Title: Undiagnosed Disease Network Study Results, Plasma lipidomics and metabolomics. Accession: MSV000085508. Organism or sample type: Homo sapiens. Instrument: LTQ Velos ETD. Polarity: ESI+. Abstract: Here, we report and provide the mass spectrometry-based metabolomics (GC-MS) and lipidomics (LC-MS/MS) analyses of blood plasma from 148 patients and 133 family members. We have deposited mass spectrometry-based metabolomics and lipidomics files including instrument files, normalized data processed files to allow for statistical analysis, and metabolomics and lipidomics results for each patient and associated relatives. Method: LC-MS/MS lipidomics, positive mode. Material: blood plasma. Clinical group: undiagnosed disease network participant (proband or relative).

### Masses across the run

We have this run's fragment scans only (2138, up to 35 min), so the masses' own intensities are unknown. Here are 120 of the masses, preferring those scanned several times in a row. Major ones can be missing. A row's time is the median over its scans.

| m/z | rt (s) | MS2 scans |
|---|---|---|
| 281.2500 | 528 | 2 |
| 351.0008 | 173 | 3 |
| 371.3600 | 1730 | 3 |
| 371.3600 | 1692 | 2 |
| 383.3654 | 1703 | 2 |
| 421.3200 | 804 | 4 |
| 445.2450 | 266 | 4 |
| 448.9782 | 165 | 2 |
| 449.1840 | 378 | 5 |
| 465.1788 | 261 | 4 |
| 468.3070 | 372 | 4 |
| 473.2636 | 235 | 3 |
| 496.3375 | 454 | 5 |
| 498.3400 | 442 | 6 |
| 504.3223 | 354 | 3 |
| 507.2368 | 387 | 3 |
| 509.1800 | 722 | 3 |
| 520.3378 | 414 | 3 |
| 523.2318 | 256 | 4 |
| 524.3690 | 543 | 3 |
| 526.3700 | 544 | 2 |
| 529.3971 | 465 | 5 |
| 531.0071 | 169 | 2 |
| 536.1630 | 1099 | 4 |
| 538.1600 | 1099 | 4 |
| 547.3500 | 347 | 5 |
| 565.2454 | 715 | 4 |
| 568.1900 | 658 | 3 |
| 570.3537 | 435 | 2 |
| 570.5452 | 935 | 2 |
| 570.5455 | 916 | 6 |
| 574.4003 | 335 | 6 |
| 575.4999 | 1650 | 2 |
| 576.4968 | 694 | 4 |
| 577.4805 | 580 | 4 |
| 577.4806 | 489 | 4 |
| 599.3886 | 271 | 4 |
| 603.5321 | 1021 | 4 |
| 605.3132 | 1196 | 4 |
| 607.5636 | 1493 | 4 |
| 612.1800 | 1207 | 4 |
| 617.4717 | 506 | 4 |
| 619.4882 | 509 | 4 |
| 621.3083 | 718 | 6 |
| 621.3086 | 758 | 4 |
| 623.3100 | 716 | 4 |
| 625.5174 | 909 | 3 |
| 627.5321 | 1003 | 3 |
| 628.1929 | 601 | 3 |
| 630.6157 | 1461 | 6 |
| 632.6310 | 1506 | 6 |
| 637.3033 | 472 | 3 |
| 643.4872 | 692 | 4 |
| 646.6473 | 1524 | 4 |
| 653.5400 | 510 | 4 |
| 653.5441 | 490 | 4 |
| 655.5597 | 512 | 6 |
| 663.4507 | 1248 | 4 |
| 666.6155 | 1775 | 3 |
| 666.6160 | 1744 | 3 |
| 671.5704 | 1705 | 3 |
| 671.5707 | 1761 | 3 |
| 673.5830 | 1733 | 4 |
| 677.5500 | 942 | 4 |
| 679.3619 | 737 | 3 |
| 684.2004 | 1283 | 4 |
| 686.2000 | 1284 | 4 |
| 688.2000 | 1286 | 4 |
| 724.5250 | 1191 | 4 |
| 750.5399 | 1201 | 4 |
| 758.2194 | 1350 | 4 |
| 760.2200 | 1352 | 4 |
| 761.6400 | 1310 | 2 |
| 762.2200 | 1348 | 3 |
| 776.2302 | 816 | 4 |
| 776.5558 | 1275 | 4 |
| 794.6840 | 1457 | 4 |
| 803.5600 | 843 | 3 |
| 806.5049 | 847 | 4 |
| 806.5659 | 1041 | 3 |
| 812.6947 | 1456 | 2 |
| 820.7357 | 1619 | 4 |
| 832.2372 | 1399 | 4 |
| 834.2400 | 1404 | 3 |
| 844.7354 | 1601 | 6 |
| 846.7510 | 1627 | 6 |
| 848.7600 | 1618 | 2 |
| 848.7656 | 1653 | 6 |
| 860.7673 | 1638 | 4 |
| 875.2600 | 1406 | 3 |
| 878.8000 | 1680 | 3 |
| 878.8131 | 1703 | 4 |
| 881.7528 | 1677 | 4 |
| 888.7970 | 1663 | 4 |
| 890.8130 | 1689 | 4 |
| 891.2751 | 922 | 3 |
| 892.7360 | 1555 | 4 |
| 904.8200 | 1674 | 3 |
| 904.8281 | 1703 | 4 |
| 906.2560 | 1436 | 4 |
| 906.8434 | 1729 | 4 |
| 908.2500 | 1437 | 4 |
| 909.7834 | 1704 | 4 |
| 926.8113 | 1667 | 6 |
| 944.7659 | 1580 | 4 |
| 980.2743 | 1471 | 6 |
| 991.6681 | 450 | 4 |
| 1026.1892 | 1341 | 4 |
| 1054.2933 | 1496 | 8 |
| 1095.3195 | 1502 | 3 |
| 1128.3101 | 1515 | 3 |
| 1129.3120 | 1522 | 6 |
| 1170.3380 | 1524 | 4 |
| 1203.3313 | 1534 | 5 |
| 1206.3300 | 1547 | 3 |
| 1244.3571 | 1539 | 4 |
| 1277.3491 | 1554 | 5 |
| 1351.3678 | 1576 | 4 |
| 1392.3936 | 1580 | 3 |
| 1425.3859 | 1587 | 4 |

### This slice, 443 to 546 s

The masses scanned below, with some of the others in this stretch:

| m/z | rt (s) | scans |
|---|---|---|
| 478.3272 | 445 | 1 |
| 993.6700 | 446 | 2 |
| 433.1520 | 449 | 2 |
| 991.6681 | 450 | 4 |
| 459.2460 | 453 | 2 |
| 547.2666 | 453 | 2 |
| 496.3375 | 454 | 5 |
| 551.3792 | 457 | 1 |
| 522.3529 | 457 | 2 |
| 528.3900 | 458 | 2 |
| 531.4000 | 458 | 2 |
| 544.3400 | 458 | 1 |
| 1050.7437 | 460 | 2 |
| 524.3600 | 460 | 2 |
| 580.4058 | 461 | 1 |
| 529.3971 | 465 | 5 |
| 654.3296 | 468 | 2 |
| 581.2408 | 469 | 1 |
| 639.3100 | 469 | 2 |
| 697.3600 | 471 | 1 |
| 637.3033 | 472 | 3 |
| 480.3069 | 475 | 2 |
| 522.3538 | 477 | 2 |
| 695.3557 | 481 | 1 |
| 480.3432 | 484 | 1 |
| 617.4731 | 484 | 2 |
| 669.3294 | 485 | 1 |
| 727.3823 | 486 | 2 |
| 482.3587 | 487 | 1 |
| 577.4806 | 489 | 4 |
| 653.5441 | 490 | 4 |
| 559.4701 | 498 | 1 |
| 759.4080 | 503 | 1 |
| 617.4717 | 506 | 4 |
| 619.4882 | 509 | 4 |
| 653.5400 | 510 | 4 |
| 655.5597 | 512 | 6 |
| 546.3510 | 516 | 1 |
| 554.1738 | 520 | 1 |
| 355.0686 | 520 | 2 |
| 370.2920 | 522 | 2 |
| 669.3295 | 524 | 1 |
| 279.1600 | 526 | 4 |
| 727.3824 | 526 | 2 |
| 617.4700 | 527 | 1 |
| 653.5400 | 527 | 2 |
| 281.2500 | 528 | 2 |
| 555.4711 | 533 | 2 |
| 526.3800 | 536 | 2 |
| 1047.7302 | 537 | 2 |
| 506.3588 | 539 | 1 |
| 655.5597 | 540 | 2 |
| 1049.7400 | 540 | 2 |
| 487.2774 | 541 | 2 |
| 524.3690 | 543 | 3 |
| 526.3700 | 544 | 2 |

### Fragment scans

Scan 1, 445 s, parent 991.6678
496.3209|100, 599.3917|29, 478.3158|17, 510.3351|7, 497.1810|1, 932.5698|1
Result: Ion formula C48H101N2O14P2+; adduct and structure open. This scan alone may not settle the call.
Fragment ions: m/z 478.3158 C27H44NO6+; m/z 496.3209 C34H42NO2+

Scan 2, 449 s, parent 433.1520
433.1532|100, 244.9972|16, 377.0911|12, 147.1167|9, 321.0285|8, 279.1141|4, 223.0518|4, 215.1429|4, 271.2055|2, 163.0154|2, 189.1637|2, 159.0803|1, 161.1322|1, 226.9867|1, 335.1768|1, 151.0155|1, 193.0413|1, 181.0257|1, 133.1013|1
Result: Formula candidates: C24H27NaO4P+, score 0.26. Mass differences fit C4H8 to 377.0911. Small ions: 161.1322 C12H17+, 147.1167 C11H15+.

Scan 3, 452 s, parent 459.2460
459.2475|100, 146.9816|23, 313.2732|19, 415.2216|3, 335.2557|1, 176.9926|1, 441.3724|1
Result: [M+Na]+ of C21H41O7P; a weak lead is C=COP(=O)(O)OCC(O)COC(=O)CCCCCCCCCCCCCCC or something close to it. Class: Glycerophospholipids.
Ranked candidates for C21H41O7P [M+Na]+: C=COP(=O)(O)OCC(O)COC(=O)CCCCCCCCCCCCCCC, p=0.25; CCCCCCCCCCCCCCCC(=O)OCC(O)COP1(=O)OCCO1 (in silico), p=0.10; other, p=0.65
Fragment ions: m/z 146.9816 C2H5NaO4P+; m/z 313.2732 C19H37O3+; m/z 459.2475 precursor

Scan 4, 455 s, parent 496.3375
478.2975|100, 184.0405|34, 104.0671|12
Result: Tentative composition C24H51NO7P+. Another ion of the same compound would help confirm this. Some main peaks are unassigned, so the spectrum may be mixed.

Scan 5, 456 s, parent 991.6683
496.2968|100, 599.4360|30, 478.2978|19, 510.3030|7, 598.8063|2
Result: Ion formula C48H101N2O14P2+; adduct and structure open. This scan alone may not settle the call.

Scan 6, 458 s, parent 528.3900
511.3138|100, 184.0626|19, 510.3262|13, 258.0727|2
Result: Tentative composition C29H54NO7+. This scan alone may not settle the call. Some main peaks are unassigned, so the spectrum may be mixed.

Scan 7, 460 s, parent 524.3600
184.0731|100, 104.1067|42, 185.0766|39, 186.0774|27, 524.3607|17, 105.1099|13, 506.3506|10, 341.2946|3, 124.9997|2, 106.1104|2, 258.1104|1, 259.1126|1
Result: Ion formula C26H53NO7P+; adduct and structure open. Class: Glycerophospholipids. The selected precursor is its M+2 isotope peak.

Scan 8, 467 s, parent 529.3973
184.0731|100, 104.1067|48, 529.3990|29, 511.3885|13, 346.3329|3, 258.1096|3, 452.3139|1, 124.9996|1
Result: Formula candidates: C32H53N2O4+, score 0.80; C25H58N2O7P+, score 0.17. Top candidate: [M+H]+ of C32H52N2O4. Under C32H53N2O4+: fragment formulas: 511.3885 C32H51N2O3+, 104.1067 C5H14NO+. Mass differences fit H2O to 511.3885.

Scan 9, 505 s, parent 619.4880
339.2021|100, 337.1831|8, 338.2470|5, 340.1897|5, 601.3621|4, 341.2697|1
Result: Tentative composition C36H68NaO6+. This scan alone may not settle the call. Some main peaks are unassigned, so the spectrum may be mixed.

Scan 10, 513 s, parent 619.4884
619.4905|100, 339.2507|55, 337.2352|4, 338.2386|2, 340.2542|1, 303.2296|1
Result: Tentative composition C36H68NaO6+.

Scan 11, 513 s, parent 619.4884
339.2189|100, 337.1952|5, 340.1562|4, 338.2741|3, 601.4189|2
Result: Tentative composition C36H68NaO6+. This scan alone may not settle the call.

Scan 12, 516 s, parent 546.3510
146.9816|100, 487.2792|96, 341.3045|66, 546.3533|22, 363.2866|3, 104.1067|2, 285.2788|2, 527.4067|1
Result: Probably LPC 18:0, C26H54NO7P, as [M+Na]+.
Fragment ions: m/z 146.9816 C2H5NaO4P+; m/z 341.3045 C21H41O3+; m/z 487.2792 C23H45NaO7P+; m/z 546.3533 precursor

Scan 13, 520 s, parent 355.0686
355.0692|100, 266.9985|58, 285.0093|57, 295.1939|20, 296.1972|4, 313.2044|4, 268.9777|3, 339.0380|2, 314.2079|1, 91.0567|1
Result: Reads as siloxane background ion.

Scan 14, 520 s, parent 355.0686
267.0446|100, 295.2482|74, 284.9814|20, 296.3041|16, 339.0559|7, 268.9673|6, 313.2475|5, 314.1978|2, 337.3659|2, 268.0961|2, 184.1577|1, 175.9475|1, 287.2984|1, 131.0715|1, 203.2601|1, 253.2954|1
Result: Reads as siloxane background ion. This scan alone may not settle the call.

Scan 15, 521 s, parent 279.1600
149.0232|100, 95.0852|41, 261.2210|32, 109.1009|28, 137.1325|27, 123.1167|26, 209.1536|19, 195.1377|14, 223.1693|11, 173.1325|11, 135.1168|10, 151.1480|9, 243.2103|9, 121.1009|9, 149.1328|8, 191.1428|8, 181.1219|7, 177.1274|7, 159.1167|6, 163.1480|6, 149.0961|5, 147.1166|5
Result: Small ions: 173.1325 C13H17+, 163.1480 C12H19+, 159.1167 C12H15+, 151.1480 C11H19+, 149.1328 C11H17+, 149.0961 C10H13O+, 147.1166 C11H15+, 137.1325 C10H17+, 135.1168 C10H15+, 123.1167 C9H15+, 121.1009 C9H13+, 109.1009 C8H13+, 95.0852 C7H11+.

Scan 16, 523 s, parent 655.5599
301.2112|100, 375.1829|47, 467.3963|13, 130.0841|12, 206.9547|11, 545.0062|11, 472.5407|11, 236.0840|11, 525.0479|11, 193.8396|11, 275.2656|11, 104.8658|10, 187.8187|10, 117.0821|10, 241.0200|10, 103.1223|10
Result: Tentative composition C38H75N2O6+. This scan alone may not settle the call.

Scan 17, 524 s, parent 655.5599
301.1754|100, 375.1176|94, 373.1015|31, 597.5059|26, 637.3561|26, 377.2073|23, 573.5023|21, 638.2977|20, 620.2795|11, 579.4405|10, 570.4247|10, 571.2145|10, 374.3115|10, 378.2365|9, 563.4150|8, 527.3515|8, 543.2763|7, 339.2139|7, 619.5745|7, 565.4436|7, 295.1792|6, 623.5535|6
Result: Tentative composition C38H75N2O6+. This scan alone may not settle the call.

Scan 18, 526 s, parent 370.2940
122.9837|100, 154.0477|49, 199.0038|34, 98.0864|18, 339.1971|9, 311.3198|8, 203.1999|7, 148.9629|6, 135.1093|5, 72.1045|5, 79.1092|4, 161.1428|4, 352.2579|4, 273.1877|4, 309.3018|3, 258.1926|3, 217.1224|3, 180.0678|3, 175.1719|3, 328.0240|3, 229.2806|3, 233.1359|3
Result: Tentative composition C21H40NO4+. This scan alone may not settle the call. Some main peaks are unassigned, so the spectrum may be mixed.

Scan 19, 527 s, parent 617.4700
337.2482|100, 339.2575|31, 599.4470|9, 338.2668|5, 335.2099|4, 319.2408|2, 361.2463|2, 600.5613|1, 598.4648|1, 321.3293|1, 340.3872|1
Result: Tentative composition C36H66NaO6+. This scan alone may not settle the call.

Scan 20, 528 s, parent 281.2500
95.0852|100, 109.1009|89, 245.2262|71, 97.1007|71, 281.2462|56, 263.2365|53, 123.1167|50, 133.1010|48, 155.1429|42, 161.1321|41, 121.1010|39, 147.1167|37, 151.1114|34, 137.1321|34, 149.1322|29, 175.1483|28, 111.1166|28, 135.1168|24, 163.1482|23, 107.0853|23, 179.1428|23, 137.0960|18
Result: No confident match or formula.

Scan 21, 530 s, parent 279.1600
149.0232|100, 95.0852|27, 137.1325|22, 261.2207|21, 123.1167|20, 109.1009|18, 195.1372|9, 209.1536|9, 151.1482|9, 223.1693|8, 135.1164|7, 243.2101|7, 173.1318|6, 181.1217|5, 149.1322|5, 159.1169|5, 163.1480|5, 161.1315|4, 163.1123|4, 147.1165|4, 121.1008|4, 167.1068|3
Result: Likely formula C16H22O4 ([M+H]+, ion C16H23O4+). Class: Benzene and substituted derivatives.
Fragment ions: m/z 95.0852 C7H11+; m/z 109.1009 C8H13+; m/z 123.1167 C9H15+; m/z 135.1164 C10H15+; m/z 137.1325 C10H17+; m/z 149.0232 C8H5O3+; m/z 149.1322 C11H17+; m/z 151.1482 C11H19+; m/z 159.1169 C12H15+; m/z 161.1315 C12H17+; m/z 163.1480 C12H19+; m/z 173.1318 C13H17+; m/z 181.1217 C11H17O2+; m/z 195.1372 C12H19O2+; m/z 209.1536 C13H21O2+; m/z 223.1693 C14H23O2+

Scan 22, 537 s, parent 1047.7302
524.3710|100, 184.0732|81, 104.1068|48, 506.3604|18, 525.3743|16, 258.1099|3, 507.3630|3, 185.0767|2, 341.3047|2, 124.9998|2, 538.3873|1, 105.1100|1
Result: Ion formula C52H109N2O14P2+; adduct and structure open. Class: Glycerophospholipids.
Fragment ions: m/z 104.1068 C5H14NO+; m/z 184.0732 C5H15NO4P+

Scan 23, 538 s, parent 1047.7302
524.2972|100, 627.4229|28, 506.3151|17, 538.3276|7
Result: Tentative composition C52H109N2O14P2+. This scan alone may not settle the call. Some main peaks are unassigned, so the spectrum may be mixed.

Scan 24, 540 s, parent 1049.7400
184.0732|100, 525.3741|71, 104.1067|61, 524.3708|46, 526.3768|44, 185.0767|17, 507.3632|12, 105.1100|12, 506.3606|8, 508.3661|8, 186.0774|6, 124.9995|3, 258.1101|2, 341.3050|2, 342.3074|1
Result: Tentative composition C52H109N2O14P2+. The selected precursor is its M+2 isotope peak.

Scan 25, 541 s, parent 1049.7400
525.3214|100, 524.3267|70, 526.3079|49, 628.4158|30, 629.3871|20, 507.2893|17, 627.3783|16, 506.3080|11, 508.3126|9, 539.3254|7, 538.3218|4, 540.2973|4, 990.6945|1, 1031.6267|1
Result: Tentative composition C52H109N2O14P2+. The selected precursor is its M+2 isotope peak.

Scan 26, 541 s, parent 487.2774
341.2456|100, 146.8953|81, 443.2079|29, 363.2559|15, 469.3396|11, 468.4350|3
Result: Tentative composition C23H45NaO7P+. This scan alone may not settle the call.

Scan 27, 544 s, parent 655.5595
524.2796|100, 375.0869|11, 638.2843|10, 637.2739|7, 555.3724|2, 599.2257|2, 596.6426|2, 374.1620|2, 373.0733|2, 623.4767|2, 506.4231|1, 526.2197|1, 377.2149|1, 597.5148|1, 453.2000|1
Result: Tentative composition C38H75N2O6+. This scan alone may not settle the call. Some main peaks are unassigned, so the spectrum may be mixed.

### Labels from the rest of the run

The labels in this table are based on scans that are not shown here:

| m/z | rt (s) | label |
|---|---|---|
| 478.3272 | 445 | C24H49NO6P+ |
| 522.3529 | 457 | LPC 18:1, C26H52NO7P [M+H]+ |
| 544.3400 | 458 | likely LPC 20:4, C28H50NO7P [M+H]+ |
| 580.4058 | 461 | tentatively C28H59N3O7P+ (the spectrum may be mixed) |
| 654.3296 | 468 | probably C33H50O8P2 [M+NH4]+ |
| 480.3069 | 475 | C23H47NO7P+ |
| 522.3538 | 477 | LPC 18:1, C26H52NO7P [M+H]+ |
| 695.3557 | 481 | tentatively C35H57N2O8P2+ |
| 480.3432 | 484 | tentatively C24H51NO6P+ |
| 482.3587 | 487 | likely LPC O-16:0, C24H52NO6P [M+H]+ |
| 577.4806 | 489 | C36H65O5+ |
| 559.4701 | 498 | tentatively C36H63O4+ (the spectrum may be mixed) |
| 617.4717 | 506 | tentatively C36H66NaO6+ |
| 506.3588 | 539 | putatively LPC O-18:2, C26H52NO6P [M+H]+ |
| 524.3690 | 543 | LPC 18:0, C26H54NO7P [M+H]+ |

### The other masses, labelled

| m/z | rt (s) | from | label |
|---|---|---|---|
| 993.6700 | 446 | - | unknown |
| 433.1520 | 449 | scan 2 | unknown |
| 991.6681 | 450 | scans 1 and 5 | probably C48H101N2O14P2+ |
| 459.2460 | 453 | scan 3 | tentatively C=COP(=O)(O)OCC(O)COC(=O)CCCCCCCCCCCCCCC or an isomer, C21H41O7P [M+Na]+ |
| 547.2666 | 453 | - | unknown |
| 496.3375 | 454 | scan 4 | tentatively C24H51NO7P+ (the spectrum may be mixed) |
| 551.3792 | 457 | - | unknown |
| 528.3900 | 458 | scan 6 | tentatively C29H54NO7+ (the spectrum may be mixed) |
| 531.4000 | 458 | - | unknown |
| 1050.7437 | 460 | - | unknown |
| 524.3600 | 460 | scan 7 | perhaps an isotope peak of C26H53NO7P+ |
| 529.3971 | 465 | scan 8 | unknown |
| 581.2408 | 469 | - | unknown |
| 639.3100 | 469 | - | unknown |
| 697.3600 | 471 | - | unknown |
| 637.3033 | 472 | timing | probably [M+H]+ of the molecule that gives 654.3296 (C33H50O8P2) |
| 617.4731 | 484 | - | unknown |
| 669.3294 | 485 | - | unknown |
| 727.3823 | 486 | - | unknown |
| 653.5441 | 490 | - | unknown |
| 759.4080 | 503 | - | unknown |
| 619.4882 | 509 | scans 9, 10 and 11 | tentatively C36H68NaO6+ (the spectrum may be mixed) |
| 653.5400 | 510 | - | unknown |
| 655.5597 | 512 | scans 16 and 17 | tentatively C38H75N2O6+ |
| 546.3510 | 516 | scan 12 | likely LPC 18:0, C26H54NO7P [M+Na]+ |
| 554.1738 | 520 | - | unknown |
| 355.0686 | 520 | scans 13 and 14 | probably a siloxane background ion |
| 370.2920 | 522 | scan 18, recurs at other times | tentatively C21H40NO4+ (the spectrum may be mixed) (perhaps background, or a peak's tail) |
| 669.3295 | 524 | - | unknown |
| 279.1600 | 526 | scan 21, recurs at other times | probably C16H22O4 [M+H]+ (perhaps background, or a peak's tail) |
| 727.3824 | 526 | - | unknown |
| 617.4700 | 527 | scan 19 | tentatively C36H66NaO6+ |
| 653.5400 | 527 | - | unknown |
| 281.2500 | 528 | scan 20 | unknown |
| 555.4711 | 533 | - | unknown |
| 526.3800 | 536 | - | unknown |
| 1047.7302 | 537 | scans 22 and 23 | C52H109N2O14P2+ |
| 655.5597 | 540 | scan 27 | tentatively C38H75N2O6+ (the spectrum may be mixed) |
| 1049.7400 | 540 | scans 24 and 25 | perhaps an isotope peak of C52H109N2O14P2+ |
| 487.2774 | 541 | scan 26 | tentatively C23H45NaO7P+ |
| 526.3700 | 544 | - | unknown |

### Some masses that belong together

- At 468 s, 2 masses probably come from one molecule, C33H50O8P2: 654.3296 [M+NH4]+ and 637.3033 [M+H]+.